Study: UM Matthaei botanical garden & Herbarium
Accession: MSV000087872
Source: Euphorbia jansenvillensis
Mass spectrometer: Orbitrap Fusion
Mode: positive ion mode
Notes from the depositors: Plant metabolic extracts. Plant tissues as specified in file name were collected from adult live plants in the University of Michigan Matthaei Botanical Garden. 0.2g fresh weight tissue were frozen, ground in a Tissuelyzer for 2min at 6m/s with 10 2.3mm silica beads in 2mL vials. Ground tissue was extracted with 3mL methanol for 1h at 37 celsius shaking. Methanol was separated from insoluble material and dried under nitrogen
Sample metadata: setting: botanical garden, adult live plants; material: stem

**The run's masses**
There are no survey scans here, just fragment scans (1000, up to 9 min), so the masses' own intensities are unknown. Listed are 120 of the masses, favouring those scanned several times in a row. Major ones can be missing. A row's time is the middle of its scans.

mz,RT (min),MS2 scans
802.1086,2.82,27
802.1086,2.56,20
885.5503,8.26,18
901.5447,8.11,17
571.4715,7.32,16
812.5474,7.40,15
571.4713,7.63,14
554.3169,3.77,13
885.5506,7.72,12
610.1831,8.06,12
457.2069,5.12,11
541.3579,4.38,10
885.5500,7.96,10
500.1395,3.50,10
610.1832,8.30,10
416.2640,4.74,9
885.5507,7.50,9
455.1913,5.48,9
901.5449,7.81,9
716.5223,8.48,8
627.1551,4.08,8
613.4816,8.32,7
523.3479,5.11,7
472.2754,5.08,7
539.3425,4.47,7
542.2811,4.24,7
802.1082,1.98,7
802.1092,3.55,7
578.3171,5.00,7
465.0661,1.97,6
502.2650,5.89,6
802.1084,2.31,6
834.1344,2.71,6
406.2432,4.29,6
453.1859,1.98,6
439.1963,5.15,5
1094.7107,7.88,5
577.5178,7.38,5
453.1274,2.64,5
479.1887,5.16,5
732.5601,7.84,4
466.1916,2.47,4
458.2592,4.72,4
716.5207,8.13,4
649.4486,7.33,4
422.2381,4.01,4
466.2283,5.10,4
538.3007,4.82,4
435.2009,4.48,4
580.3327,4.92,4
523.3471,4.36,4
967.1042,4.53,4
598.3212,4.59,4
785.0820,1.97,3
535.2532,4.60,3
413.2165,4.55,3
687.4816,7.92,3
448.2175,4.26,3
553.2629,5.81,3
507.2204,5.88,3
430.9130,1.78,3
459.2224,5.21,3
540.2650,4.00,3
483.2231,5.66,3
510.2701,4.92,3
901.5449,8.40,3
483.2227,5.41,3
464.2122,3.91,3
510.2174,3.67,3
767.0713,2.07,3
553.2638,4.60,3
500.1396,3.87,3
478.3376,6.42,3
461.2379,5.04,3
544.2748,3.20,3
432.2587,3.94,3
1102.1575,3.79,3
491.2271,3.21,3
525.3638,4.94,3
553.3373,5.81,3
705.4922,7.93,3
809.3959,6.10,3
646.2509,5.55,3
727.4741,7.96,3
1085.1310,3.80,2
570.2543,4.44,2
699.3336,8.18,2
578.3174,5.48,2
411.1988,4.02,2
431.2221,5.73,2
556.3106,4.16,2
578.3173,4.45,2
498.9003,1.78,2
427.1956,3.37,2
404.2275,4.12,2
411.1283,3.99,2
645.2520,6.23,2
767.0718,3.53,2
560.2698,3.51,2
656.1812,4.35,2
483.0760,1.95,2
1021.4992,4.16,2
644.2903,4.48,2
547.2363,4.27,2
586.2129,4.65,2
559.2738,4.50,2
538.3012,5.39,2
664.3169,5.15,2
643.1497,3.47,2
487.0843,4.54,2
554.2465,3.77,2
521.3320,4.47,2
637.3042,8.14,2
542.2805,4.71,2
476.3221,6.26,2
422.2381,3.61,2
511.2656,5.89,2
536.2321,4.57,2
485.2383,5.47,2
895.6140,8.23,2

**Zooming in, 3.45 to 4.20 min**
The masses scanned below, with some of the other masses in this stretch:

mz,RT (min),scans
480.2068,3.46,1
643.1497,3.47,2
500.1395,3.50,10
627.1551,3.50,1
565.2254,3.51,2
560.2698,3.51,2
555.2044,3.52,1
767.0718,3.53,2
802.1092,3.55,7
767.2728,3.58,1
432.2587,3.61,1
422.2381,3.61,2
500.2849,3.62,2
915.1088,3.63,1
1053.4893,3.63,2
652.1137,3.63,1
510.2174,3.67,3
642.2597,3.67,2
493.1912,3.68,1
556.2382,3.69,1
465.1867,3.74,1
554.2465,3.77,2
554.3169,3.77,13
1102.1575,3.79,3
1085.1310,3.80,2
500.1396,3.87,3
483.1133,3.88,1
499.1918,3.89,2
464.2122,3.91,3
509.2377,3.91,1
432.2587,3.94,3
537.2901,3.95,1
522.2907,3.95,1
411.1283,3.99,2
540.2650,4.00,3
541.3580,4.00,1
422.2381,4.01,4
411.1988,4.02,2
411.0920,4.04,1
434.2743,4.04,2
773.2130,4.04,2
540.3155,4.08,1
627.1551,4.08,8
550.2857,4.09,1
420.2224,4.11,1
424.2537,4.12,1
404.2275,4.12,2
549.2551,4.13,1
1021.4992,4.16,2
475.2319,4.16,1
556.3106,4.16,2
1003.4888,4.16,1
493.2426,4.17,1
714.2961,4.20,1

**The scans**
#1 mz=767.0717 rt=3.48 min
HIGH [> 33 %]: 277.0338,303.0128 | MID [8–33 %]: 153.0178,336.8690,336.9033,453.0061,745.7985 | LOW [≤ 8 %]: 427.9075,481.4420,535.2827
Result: Best ion formula, uncertain: C34H23O21+. This ion alone may not settle the call.
Peaks: m/z 153.0178 C7H5O4+; m/z 277.0338 C13H9O7+

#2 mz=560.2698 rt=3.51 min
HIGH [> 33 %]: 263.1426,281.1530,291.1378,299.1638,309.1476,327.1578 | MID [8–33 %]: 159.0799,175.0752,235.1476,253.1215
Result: C26H42NO12+; most likely C26H38O12 as [M+NH4]+. No structure assigned.
Peaks: m/z 159.0799 C11H11O+; m/z 175.0752 C11H11O2+; m/z 235.1476 C18H19+; m/z 253.1215 C17H17O2+; m/z 263.1426 C19H19O+; m/z 281.1530 C19H21O2+; m/z 291.1378 C20H19O2+; m/z 299.1638 C19H23O3+

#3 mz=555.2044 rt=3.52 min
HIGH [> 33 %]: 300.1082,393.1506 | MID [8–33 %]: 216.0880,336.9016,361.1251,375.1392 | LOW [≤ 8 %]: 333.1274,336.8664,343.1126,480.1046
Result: Neutral losses: C6H10O5 to 393.1506.

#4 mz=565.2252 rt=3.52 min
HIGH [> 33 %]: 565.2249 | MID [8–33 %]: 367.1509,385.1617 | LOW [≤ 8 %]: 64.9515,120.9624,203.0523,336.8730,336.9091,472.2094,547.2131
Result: Elutes with scan 2, and together they fit one molecule, C26H38O12, as [M+NH4]+ there and [M+Na]+ here. So this ion is probably C26H38NaO12+.
Peaks: m/z 203.0523 C6H12NaO6+; m/z 367.1509 C20H24NaO5+; m/z 385.1617 C20H26NaO6+; m/z 472.2094 C26H32O8+•; m/z 547.2131 C26H36NaO11+; m/z 565.2249 C26H38NaO12+ (precursor)

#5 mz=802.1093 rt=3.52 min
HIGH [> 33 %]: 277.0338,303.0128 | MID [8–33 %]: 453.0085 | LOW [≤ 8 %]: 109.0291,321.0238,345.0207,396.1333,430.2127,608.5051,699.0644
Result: C34H28NO22+; most likely C34H24O22 as [M+NH4]+. No structure assigned.
Peaks: m/z 277.0338 C13H9O7+
Possible structures for C34H24O22 [M+NH4]+ (probability): Pedunculagin, O=C1OCC2OC(O)C3OC(=O)c4cc(O)c(O)c(O)c4-c4c(cc(O)c(O)c4O)C(=O)OC3C2OC(=O)c2cc(O)c(O)c(O)c2-c2c1cc(O)c(O)c2O: 53%; Casuariin, O=C1OCC(O)C(C2OC(=O)c3cc(O)c(O)c(O)c3-c3c(O)c(O)c(O)c4c3C(=O)OC2C4O)OC(=O)c2cc(O)c(O)c(O)c2-c2c1cc(O)c(O)c2O: 8%; something else: 39%

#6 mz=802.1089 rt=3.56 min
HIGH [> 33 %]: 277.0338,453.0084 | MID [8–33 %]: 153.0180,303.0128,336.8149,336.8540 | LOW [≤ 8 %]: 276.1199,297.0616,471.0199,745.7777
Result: Tentatively O=C(OC1C(O)OC(CO)C(O)C1OC(=O)c1cc(O)c(O)c(O)c1Oc1cc2c(=O)oc3c(O)c(O)cc4c(=O)oc(c1O)c2c34)c1cc(O)c(O)c(O)c1 or a related isomer (C34H24O22, [M+NH4]+).
Peaks: m/z 153.0180 C7H5O4+; m/z 277.0338 C13H9O7+; m/z 471.0199 C21H11O13+

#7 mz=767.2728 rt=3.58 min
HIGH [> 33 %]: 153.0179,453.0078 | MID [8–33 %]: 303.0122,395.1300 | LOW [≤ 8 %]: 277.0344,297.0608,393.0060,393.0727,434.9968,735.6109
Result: Best ion formula, uncertain: C34H48NaO18+. A better scan would help confirm this.

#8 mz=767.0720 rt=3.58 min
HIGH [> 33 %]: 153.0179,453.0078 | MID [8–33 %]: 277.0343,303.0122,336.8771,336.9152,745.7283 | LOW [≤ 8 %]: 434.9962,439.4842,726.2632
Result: The ion is C34H23O21+.
Peaks: m/z 153.0179 C7H5O4+; m/z 277.0343 C13H9O7+

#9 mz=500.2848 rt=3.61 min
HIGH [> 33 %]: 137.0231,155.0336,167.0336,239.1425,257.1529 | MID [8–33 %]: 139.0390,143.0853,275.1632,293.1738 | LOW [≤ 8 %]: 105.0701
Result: Formula candidates: C25H42NO9+, score 0.83. If right, neutral C25H38O9, [M+NH4]+. If C25H42NO9+: peaks explained: 293.1738 C17H25O4+, 275.1632 C17H23O3+, 257.1529 C17H21O2+, 239.1425 C17H19O+, 167.0336 C8H7O4+, 155.0336 C7H7O4+, 143.0853 C11H11+, 139.0390 C7H7O3+, 137.0231 C7H5O3+, 105.0701 C8H9+.

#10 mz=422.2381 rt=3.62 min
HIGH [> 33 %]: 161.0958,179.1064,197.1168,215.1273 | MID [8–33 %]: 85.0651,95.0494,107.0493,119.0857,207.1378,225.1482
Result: C19H36NO9+; most likely C19H32O9 as [M+NH4]+. No structure assigned. A better scan would help confirm this.
Peaks: m/z 85.0651 C5H9O+; m/z 95.0494 C6H7O+; m/z 107.0493 C7H7O+; m/z 119.0857 C9H11+; m/z 161.0958 C11H13O+; m/z 179.1064 C11H15O2+; m/z 197.1168 C11H17O3+; m/z 207.1378 C13H19O2+; m/z 215.1273 C11H19O4+; m/z 225.1482 C13H21O3+

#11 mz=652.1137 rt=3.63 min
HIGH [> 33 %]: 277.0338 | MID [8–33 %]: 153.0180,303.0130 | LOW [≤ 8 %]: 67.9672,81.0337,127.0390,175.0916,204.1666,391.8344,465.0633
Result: C27H26NO18+; most likely C27H22O18 as [M+NH4]+. No structure assigned.
Peaks: m/z 127.0390 C6H7O3+; m/z 153.0180 C7H5O4+; m/z 277.0338 C13H9O7+
Possible structures for C27H22O18 [M+NH4]+ (probability): Strictinin, O=C(OC1OC2COC(=O)c3cc(O)c(O)c(O)c3-c3c(cc(O)c(O)c3O)C(=O)OC2C(O)C1O)c1cc(O)c(O)c(O)c1: 10%; sanguiin h4, O=C(OC1OC(CO)C(O)C2OC(=O)c3cc(O)c(O)c(O)c3-c3c(cc(O)c(O)c3O)C(=O)OC12)c1cc(O)c(O)c(O)c1: 5%; O=C(OC1C(O)OC2COC(=O)c3cc(O)c(O)c(O)c3-c3c(cc(O)c(O)c3O)C(=O)OC2C1O)c1cc(O)c(O)c(O)c1: 4%; Hippomannin A, O=CC(OC(=O)c1cc(O)c(O)c(O)c1)C(O)C1OC(=O)c2cc(O)c(O)c(O)c2-c2c(cc(O)c(O)c2O)C(=O)OCC1O: 4%; something else: 77%

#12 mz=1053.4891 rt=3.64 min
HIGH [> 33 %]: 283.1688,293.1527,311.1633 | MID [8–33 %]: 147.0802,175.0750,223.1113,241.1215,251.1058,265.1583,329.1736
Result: Not annotated.

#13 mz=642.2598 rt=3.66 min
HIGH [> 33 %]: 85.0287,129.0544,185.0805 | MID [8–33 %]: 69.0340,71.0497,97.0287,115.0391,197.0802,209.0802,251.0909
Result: C26H44NO17+; most likely C26H40O17 as [M+NH4]+. No structure assigned.
Peaks: m/z 69.0340 C4H5O+; m/z 71.0497 C4H7O+; m/z 85.0287 C4H5O2+; m/z 97.0287 C5H5O2+; m/z 115.0391 C5H7O3+; m/z 129.0544 C6H9O3+; m/z 185.0805 C9H13O4+; m/z 197.0802 C10H13O4+; m/z 209.0802 C11H13O4+; m/z 251.0909 C13H15O5+

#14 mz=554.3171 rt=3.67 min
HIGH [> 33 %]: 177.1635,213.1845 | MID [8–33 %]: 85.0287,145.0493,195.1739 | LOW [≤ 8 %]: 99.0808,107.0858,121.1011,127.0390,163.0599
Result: C25H48NO12+; most likely C25H44O12 as [M+NH4]+. No structure assigned.
Peaks: m/z 85.0287 C4H5O2+; m/z 99.0808 C6H11O+; m/z 107.0858 C8H11+; m/z 121.1011 C9H13+; m/z 127.0390 C6H7O3+; m/z 145.0493 C6H9O4+; m/z 177.1635 C13H21+; m/z 195.1739 C13H23O+; m/z 213.1845 C13H25O2+

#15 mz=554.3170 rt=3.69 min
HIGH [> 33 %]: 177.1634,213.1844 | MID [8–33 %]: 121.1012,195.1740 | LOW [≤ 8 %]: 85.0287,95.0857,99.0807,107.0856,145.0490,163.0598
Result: C25H48NO12+; most likely C25H44O12 as [M+NH4]+. No structure assigned.
Peaks: m/z 85.0287 C4H5O2+; m/z 99.0807 C6H11O+; m/z 121.1012 C9H13+; m/z 145.0490 C6H9O4+; m/z 163.0598 C6H11O5+; m/z 177.1634 C13H21+; m/z 195.1740 C13H23O+; m/z 213.1844 C13H25O2+

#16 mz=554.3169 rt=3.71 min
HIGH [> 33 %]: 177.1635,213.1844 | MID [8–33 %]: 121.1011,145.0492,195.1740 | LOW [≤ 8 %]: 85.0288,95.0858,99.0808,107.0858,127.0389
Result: C25H48NO12+; most likely C25H44O12 as [M+NH4]+. No structure assigned.
Peaks: m/z 85.0288 C4H5O2+; m/z 95.0858 C7H11+; m/z 99.0808 C6H11O+; m/z 107.0858 C8H11+; m/z 121.1011 C9H13+; m/z 145.0492 C6H9O4+; m/z 177.1635 C13H21+; m/z 195.1740 C13H23O+; m/z 213.1844 C13H25O2+

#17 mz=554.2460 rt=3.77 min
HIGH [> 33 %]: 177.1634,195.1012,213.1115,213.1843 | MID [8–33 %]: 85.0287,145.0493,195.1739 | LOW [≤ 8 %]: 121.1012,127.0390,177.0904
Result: Fragments with one fitting formula: 127.0390 C6H7O3+, 121.1012 C9H13+, 85.0287 C4H5O2+. Formula candidates: C23H40NO14+, score 0.37.

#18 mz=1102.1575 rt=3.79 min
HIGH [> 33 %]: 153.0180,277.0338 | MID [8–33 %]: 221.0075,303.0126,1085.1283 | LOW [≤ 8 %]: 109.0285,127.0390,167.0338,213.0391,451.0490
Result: C46H40NO31+; most likely C46H36O31 as [M+NH4]+. No structure assigned. Class: Tannins.
Peaks: m/z 109.0285 C6H5O2+; m/z 153.0180 C7H5O4+; m/z 213.0391 C9H9O6+; m/z 277.0338 C13H9O7+; m/z 451.0490 C19H15O13+; m/z 1085.1283 C46H37O31+
Possible structures for C46H36O31 [M+NH4]+ (probability): O=C(OC1OC2COC(=O)c3cc(O)c(O)c(O)c3-c3c(cc(O)c(O)c3O)C(=O)OC3C2OC(=O)C24CC5(O)OC6(OCC(O)C6O)C2OC2(O)C4c4c(cc(O)c(O)c4OC52O)C(=O)OC13)c1cc(O)c(O)c(O)c1: 7%; O=C(OC1OC2COC(=O)c3cc(O)c(O)c(O)c3-c3c(cc(O)c(O)c3O)C(=O)OC3C2OC(=O)C24CC5(O)OC6(OCC(O)C6O)C2OC5(O)C2(O)Oc5c(O)c(O)cc(c5C42)C(=O)OC13)c1cc(O)c(O)c(O)c1: 4%; something else: 89%

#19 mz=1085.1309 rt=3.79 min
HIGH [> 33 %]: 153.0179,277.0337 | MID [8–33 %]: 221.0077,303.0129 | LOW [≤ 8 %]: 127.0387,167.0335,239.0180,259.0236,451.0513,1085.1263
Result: Elutes with scan 18, and the two masses fit one molecule, C46H36O31, as [M+NH4]+ there and [M+H]+ here. That would make the ion C46H37O31+.
Peaks: m/z 153.0179 C7H5O4+; m/z 239.0180 C10H7O7+; m/z 277.0337 C13H9O7+; m/z 451.0513 C19H15O13+; m/z 1085.1263 C46H37O31+ (precursor)
Possible structures for C46H36O31 [M+H]+ (probability): O=C(OC1OC2COC(=O)c3cc(O)c(O)c(O)c3-c3c(cc(O)c(O)c3O)C(=O)OC3C2OC(=O)C24CC5(O)OC6(OCC(O)C6O)C2OC2(O)C4c4c(cc(O)c(O)c4OC52O)C(=O)OC13)c1cc(O)c(O)c(O)c1: 13%; O=C(OC1OC2COC(=O)c3cc(O)c(O)c(O)c3-c3c(cc(O)c(O)c3O)C(=O)OC3C2OC(=O)C24CC5(O)OC6(OCC(O)C6O)C2OC5(O)C2(O)Oc5c(O)c(O)cc(c5C42)C(=O)OC13)c1cc(O)c(O)c(O)c1: 4%; something else: 83%

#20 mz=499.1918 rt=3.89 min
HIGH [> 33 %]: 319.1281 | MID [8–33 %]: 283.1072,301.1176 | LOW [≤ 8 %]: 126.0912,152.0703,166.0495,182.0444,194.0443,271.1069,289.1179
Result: C22H31N2O11+; most likely C22H30N2O11 as [M+H]+. No structure assigned.
Peaks: m/z 126.0912 C7H12NO+; m/z 152.0703 C8H10NO2+; m/z 166.0495 C8H8NO3+; m/z 271.1069 C15H15N2O3+; m/z 289.1179 C15H17N2O4+; m/z 301.1176 C16H17N2O4+; m/z 319.1281 C16H19N2O5+

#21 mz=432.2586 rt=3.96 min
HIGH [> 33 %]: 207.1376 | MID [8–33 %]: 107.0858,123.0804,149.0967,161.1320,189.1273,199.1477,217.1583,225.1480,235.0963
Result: C21H38NO8+; most likely C21H34O8 as [M+NH4]+. No structure assigned. A better scan would help confirm this.
Peaks: m/z 107.0858 C8H11+; m/z 123.0804 C8H11O+; m/z 149.0967 C10H13O+; m/z 161.1320 C12H17+; m/z 189.1273 C13H17O+; m/z 199.1477 C15H19+; m/z 207.1376 C13H19O2+; m/z 217.1583 C15H21O+; m/z 225.1480 C13H21O3+; m/z 235.0963 C13H15O4+

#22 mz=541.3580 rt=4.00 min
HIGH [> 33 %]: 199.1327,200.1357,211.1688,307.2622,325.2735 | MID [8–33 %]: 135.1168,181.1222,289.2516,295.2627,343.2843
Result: C26H53O11+; most likely C26H52O11 as [M+H]+. No structure assigned. A better scan would help confirm this.
Peaks: m/z 135.1168 C10H15+; m/z 181.1222 C11H17O2+; m/z 199.1327 C11H19O3+; m/z 211.1688 C13H23O2+; m/z 289.2516 C20H33O+; m/z 295.2627 C19H35O2+; m/z 343.2843 C20H39O4+

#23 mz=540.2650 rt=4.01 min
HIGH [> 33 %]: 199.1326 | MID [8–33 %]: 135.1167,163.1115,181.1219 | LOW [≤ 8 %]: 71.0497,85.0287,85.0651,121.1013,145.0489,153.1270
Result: C23H42NO13+; most likely C23H38O13 as [M+NH4]+. No structure assigned.
Peaks: m/z 71.0497 C4H7O+; m/z 85.0287 C4H5O2+; m/z 85.0651 C5H9O+; m/z 121.1013 C9H13+; m/z 135.1167 C10H15+; m/z 145.0489 C6H9O4+; m/z 153.1270 C10H17O+; m/z 163.1115 C11H15O+; m/z 181.1219 C11H17O2+; m/z 199.1326 C11H19O3+

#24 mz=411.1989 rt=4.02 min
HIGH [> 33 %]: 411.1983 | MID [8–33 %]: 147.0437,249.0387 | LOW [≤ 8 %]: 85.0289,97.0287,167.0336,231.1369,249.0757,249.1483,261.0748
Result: C19H32NaO8+; most likely C19H32O8 as [M+Na]+. No structure assigned. A better scan would help confirm this.
Peaks: m/z 85.0289 C4H5O2+; m/z 97.0287 C5H5O2+; m/z 147.0437 C9H7O2+; m/z 167.0336 C8H7O4+; m/z 249.1483 C15H21O3+; m/z 411.1983 C19H32NaO8+ (precursor)

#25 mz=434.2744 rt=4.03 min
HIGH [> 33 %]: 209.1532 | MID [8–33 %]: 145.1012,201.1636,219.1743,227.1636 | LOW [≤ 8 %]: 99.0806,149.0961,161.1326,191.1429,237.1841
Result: C21H40NO8+; most likely C21H36O8 as [M+NH4]+. No structure assigned.
Peaks: m/z 99.0806 C6H11O+; m/z 145.1012 C11H13+; m/z 149.0961 C10H13O+; m/z 161.1326 C12H17+; m/z 191.1429 C13H19O+; m/z 201.1636 C15H21+; m/z 209.1532 C13H21O2+; m/z 219.1743 C15H23O+; m/z 227.1636 C13H23O3+; m/z 237.1841 C15H25O2+

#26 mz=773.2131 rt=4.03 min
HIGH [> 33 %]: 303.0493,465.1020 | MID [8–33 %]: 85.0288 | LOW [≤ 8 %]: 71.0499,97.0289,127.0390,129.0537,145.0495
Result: C33H41O21+; most likely C33H40O21 as [M+H]+. No structure assigned.
Peaks: m/z 71.0499 C4H7O+; m/z 85.0288 C4H5O2+; m/z 127.0390 C6H7O3+; m/z 303.0493 C15H11O7+; m/z 465.1020 C21H21O12+
Possible structures for C33H40O21 [M+H]+ (probability): CC1OC(OC2C(Oc3c(-c4ccc(O)c(O)c4)oc4cc(OC5OC(CO)C(O)C(O)C5O)cc(O)c4c3=O)OC(CO)C(O)C2O)C(O)C(O)C1O: 8%; CC1OC(OCC2OC(Oc3c(-c4ccc(O)cc4)oc4cc(O)c(OC5OC(CO)C(O)C(O)C5O)c(O)c4c3=O)C(O)C(O)C2O)C(O)C(O)C1O: 4%; CC1OC(OCC2OC(Oc3cc(O)c4c(=O)c(OC5OC(CO)C(O)C(O)C5O)c(-c5ccc(O)c(O)c5)oc4c3)C(O)C(O)C2O)C(O)C(O)C1O: 3%; something else: 85%

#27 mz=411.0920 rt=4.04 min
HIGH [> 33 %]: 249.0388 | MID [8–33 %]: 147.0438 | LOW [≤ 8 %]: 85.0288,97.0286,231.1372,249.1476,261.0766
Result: C18H19O11+; most likely C18H18O11 as [M+H]+. No structure assigned.
Peaks: m/z 97.0286 C5H5O2+; m/z 147.0438 C9H7O2+; m/z 249.0388 C12H9O6+; m/z 261.0766 C14H13O5+
Possible structures for C18H18O11 [M+H]+ (probability): Cc1cc2oc3cc(O)c(O)c(OC4OC(CO)C(O)C(O)C4O)c3c2c(=O)o1: 16%; O=C(O)c1cc(O)c(=O)c2c(O)cc(OC3OC(CO)C(O)C(O)C3O)cc2c1: 5%; something else: 79%

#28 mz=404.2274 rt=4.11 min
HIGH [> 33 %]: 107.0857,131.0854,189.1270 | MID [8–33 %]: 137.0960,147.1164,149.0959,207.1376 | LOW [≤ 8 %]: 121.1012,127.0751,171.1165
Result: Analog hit: a known compound | CC(=O)CCC1=C(C)C(OC2OC(CO)C(O)C(O)C2O)C(O)CC1(C)C | [M+NH4]+ | delta -2.0157 | -H2. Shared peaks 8, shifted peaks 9. Ion C19H34NO8+, neutral C19H30O8. Treat the relationship as a lead only.
Peaks: m/z 107.0857 C8H11+; m/z 121.1012 C9H13+; m/z 131.0854 C10H11+; m/z 147.1164 C11H15+; m/z 149.0959 C10H13O+; m/z 171.1165 C13H15+; m/z 189.1270 C13H17O+; m/z 207.1376 C13H19O2+

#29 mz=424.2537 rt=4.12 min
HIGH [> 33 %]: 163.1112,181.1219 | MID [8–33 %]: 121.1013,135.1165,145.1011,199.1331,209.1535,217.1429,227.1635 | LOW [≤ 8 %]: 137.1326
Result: Best ion formula, uncertain: C19H38NO9+.
Peaks: m/z 121.1013 C9H13+; m/z 135.1165 C10H15+; m/z 137.1326 C10H17+; m/z 145.1011 C11H13+; m/z 163.1112 C11H15O+; m/z 181.1219 C11H17O2+; m/z 199.1331 C11H19O3+; m/z 209.1535 C13H21O2+; m/z 217.1429 C11H21O4+; m/z 227.1635 C13H23O3+

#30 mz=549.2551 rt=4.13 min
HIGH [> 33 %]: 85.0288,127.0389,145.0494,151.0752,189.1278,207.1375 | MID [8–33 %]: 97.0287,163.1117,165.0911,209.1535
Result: The ion is C25H41O13+.
Peaks: m/z 85.0288 C4H5O2+; m/z 97.0287 C5H5O2+; m/z 127.0389 C6H7O3+; m/z 145.0494 C6H9O4+; m/z 151.0752 C9H11O2+; m/z 163.1117 C11H15O+; m/z 165.0911 C10H13O2+; m/z 189.1278 C13H17O+; m/z 207.1375 C13H19O2+; m/z 209.1535 C13H21O2+

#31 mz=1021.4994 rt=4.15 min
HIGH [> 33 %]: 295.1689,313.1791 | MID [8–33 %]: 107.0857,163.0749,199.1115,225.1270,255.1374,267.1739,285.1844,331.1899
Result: Fragments with one fitting formula: 107.0857 C8H11+.

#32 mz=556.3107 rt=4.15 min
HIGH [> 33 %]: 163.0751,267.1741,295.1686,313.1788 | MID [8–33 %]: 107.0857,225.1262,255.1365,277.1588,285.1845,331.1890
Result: C28H46NO10+; most likely C28H42O10 as [M+NH4]+. No structure assigned.
Peaks: m/z 107.0857 C8H11+; m/z 163.0751 C10H11O2+; m/z 267.1741 C19H23O+; m/z 277.1588 C20H21O+; m/z 285.1845 C19H25O2+; m/z 295.1686 C20H23O2+; m/z 331.1890 C20H27O4+

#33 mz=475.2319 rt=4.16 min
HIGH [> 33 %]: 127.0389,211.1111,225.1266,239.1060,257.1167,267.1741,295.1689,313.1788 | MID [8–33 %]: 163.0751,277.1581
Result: Best ion formula, uncertain: C26H35O8+.
Peaks: m/z 127.0389 C6H7O3+; m/z 163.0751 C10H11O2+; m/z 211.1111 C15H15O+; m/z 225.1266 C16H17O+; m/z 239.1060 C16H15O2+; m/z 257.1167 C16H17O3+; m/z 267.1741 C19H23O+; m/z 277.1581 C20H21O+; m/z 295.1689 C20H23O2+; m/z 313.1788 C20H25O3+

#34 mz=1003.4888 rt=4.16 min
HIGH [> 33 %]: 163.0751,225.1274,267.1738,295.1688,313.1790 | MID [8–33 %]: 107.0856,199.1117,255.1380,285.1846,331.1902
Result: Fragments with one fitting formula: 107.0856 C8H11+.

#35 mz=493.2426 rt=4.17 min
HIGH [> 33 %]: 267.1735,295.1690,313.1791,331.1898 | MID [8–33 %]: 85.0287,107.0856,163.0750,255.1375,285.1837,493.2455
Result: The ion is C26H37O9+.
Peaks: m/z 85.0287 C4H5O2+; m/z 107.0856 C8H11+; m/z 163.0750 C10H11O2+; m/z 255.1375 C17H19O2+; m/z 267.1735 C19H23O+; m/z 295.1690 C20H23O2+; m/z 313.1791 C20H25O3+; m/z 331.1898 C20H27O4+; m/z 493.2455 C26H37O9+ (precursor)

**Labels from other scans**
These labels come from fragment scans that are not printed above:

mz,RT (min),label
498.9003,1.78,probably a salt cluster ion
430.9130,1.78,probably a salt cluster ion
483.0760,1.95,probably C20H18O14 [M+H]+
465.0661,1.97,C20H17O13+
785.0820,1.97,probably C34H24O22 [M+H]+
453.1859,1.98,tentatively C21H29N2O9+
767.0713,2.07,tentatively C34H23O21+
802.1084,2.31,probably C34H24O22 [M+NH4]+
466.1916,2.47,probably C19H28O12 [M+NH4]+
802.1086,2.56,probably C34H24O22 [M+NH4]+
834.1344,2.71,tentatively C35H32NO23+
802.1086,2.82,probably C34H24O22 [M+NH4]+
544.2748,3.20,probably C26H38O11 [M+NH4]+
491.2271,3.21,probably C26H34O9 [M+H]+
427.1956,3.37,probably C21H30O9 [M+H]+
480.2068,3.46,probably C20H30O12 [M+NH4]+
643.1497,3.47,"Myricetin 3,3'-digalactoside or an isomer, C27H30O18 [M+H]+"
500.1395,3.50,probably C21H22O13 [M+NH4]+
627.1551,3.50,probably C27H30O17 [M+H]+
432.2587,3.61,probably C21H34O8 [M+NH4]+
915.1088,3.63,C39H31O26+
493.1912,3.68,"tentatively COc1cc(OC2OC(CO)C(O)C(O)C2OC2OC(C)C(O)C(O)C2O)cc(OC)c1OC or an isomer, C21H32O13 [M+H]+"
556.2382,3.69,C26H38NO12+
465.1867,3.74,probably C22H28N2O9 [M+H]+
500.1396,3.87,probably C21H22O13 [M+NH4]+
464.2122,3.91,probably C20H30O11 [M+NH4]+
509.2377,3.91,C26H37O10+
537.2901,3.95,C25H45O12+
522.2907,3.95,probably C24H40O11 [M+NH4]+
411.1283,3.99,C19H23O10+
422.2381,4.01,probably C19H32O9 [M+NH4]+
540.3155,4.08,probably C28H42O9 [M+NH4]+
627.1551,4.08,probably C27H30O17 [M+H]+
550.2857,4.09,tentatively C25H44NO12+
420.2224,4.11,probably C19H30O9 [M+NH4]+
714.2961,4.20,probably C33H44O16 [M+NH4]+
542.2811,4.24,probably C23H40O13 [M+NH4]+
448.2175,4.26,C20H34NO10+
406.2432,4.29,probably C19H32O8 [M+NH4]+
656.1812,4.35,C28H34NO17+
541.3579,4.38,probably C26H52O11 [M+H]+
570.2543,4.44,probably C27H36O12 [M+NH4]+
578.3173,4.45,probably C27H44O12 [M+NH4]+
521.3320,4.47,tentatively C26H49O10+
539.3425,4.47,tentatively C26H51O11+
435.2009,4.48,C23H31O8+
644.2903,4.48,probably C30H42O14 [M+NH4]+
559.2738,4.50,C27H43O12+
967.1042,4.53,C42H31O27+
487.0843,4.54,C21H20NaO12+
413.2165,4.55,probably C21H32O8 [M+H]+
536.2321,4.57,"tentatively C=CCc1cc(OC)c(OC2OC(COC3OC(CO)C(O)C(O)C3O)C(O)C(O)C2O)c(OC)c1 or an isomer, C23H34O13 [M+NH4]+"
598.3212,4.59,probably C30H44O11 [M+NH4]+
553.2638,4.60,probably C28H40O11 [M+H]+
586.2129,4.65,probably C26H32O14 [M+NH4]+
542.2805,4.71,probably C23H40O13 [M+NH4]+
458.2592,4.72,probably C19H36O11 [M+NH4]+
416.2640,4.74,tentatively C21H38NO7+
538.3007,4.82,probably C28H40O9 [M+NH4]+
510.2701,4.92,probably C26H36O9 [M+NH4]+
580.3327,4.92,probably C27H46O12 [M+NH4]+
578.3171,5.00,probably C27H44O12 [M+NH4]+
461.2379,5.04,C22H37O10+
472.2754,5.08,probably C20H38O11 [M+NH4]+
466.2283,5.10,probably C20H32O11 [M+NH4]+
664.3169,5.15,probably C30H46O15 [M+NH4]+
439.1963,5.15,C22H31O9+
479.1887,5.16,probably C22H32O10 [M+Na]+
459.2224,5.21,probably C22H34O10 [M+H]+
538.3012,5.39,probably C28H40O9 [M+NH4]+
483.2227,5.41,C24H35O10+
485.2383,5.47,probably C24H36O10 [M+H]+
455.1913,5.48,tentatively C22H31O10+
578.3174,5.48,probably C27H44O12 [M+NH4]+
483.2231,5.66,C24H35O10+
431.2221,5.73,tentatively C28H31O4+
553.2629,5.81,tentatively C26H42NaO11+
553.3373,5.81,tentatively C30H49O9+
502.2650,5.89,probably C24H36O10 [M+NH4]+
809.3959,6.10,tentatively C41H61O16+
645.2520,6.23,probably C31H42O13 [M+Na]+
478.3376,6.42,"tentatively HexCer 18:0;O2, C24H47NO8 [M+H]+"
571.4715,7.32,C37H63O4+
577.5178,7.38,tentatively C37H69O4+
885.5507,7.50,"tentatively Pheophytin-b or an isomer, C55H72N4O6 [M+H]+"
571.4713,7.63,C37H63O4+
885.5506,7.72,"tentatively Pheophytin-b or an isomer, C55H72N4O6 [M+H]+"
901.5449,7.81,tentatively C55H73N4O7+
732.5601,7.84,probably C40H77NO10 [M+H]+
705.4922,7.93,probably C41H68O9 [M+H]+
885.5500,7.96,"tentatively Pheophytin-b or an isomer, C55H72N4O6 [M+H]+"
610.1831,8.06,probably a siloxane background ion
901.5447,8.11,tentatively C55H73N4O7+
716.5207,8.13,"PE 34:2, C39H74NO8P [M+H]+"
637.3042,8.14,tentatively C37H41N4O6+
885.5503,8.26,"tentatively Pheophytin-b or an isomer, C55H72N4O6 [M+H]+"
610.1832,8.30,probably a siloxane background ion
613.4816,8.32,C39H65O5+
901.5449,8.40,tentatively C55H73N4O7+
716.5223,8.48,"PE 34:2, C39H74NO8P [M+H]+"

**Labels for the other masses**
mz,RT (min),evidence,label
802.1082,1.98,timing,probably [M+NH4]+ of the molecule that gives 785.0820 (C34H24O22)
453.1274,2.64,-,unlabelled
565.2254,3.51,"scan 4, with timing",probably [M+Na]+ of the molecule that gives 560.2698 (C26H38O12)
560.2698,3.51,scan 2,probably C26H38O12 [M+NH4]+
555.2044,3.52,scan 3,unlabelled
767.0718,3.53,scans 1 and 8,tentatively C34H23O21+
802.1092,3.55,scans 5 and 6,"tentatively O=C(OC1C(O)OC(CO)C(O)C1OC(=O)c1cc(O)c(O)c(O)c1Oc1cc2c(=O)oc3c(O)c(O)cc4c(=O)oc(c1O)c2c34)c1cc(O)c(O)c(O)c1 or an isomer, C34H24O22 [M+NH4]+"
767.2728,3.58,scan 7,tentatively C34H48NaO18+
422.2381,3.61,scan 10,probably C19H32O9 [M+NH4]+
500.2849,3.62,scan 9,unlabelled
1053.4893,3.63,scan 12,unlabelled
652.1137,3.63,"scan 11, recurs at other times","probably C27H22O18 [M+NH4]+ (perhaps background, or a peak's tail)"
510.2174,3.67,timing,probably [M+NH4]+ of the molecule that gives 493.1912 (C21H32O13)
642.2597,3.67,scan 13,probably C26H40O17 [M+NH4]+
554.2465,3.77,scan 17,unlabelled
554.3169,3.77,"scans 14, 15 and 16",probably C25H44O12 [M+NH4]+
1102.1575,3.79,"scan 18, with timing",probably [M+NH4]+ of the molecule that gives 1085.1310 (C46H36O31)
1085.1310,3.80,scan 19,probably C46H36O31 [M+H]+
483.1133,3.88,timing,probably [M+H]+ of the molecule that gives 500.1396 (C21H22O13)
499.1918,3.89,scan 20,probably C22H30N2O11 [M+H]+
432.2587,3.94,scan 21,probably C21H34O8 [M+NH4]+
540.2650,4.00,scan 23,probably C23H38O13 [M+NH4]+
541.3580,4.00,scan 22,probably C26H52O11 [M+H]+
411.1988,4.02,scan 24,probably C19H32O8 [M+Na]+
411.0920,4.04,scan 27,probably C18H18O11 [M+H]+
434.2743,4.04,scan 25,probably C21H36O8 [M+NH4]+
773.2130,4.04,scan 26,probably C33H40O21 [M+H]+
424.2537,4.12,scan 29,tentatively C19H38NO9+
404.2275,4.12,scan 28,probably C19H30O8 [M+NH4]+
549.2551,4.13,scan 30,C25H41O13+
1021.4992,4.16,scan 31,unlabelled
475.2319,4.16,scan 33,tentatively C26H35O8+
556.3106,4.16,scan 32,probably C28H42O10 [M+NH4]+
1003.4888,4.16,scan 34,unlabelled
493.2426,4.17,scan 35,C26H37O9+
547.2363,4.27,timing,probably [M+Na]+ of the molecule that gives 542.2811 (C23H40O13)
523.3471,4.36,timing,probably [M+H-H2O]+ of the molecule that gives 541.3579 (C26H52O11)
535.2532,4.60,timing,probably [M+H-H2O]+ of the molecule that gives 553.2638 (C28H40O11)
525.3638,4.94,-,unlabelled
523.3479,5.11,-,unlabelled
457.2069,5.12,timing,probably [M+H]+ of the molecule that gives 479.1887 (C22H32O10)
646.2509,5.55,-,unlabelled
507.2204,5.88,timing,probably [M+Na]+ of the molecule that gives 502.2650 (C24H36O10)
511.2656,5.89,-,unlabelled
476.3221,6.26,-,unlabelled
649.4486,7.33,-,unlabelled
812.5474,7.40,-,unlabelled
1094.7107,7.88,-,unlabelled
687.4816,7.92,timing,probably [M+H-H2O]+ of the molecule that gives 705.4922 (C41H68O9)
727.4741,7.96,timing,probably [M+Na]+ of the molecule that gives 705.4922 (C41H68O9)
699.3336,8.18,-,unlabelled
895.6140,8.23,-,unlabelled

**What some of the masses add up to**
- At 1.97 min, 2 masses probably come from one molecule, C34H24O22: 785.0820 [M+H]+ and 802.1082 [M+NH4]+.
- At 3.51 min, 2 masses probably come from one molecule, C26H38O12: 560.2698 [M+NH4]+ and 565.2254 [M+Na]+.
- At 3.68 min, 2 masses probably come from one molecule, tentatively COc1cc(OC2OC(CO)C(O)C(O)C2OC2OC(C)C(O)C(O)C2O)cc(OC)c1OC or an isomer (C21H32O13): 493.1912 [M+H]+ and 510.2174 [M+NH4]+.
- At 3.80 min, 2 masses probably come from one molecule, C46H36O31: 1085.1310 [M+H]+ and 1102.1575 [M+NH4]+.
- At 3.87 min, 2 masses probably come from one molecule, C21H22O13: 500.1396 [M+NH4]+ and 483.1133 [M+H]+.
- At 4.24 min, 2 masses probably come from one molecule, C23H40O13: 542.2811 [M+NH4]+ and 547.2363 [M+Na]+.
- At 4.38 min, 2 masses probably come from one molecule, C26H52O11: 541.3579 [M+H]+ and 523.3471 [M+H-H2O]+.
- At 4.60 min, 2 masses probably come from one molecule, C28H40O11: 553.2638 [M+H]+ and 535.2532 [M+H-H2O]+.
- At 5.16 min, 2 masses probably come from one molecule, C22H32O10: 479.1887 [M+Na]+ and 457.2069 [M+H]+.
- At 5.89 min, 2 masses probably come from one molecule, C24H36O10: 502.2650 [M+NH4]+ and 507.2204 [M+Na]+.
- At 7.93 min, 3 masses probably come from one molecule, C41H68O9: 705.4922 [M+H]+, 727.4741 [M+Na]+ and 687.4816 [M+H-H2O]+.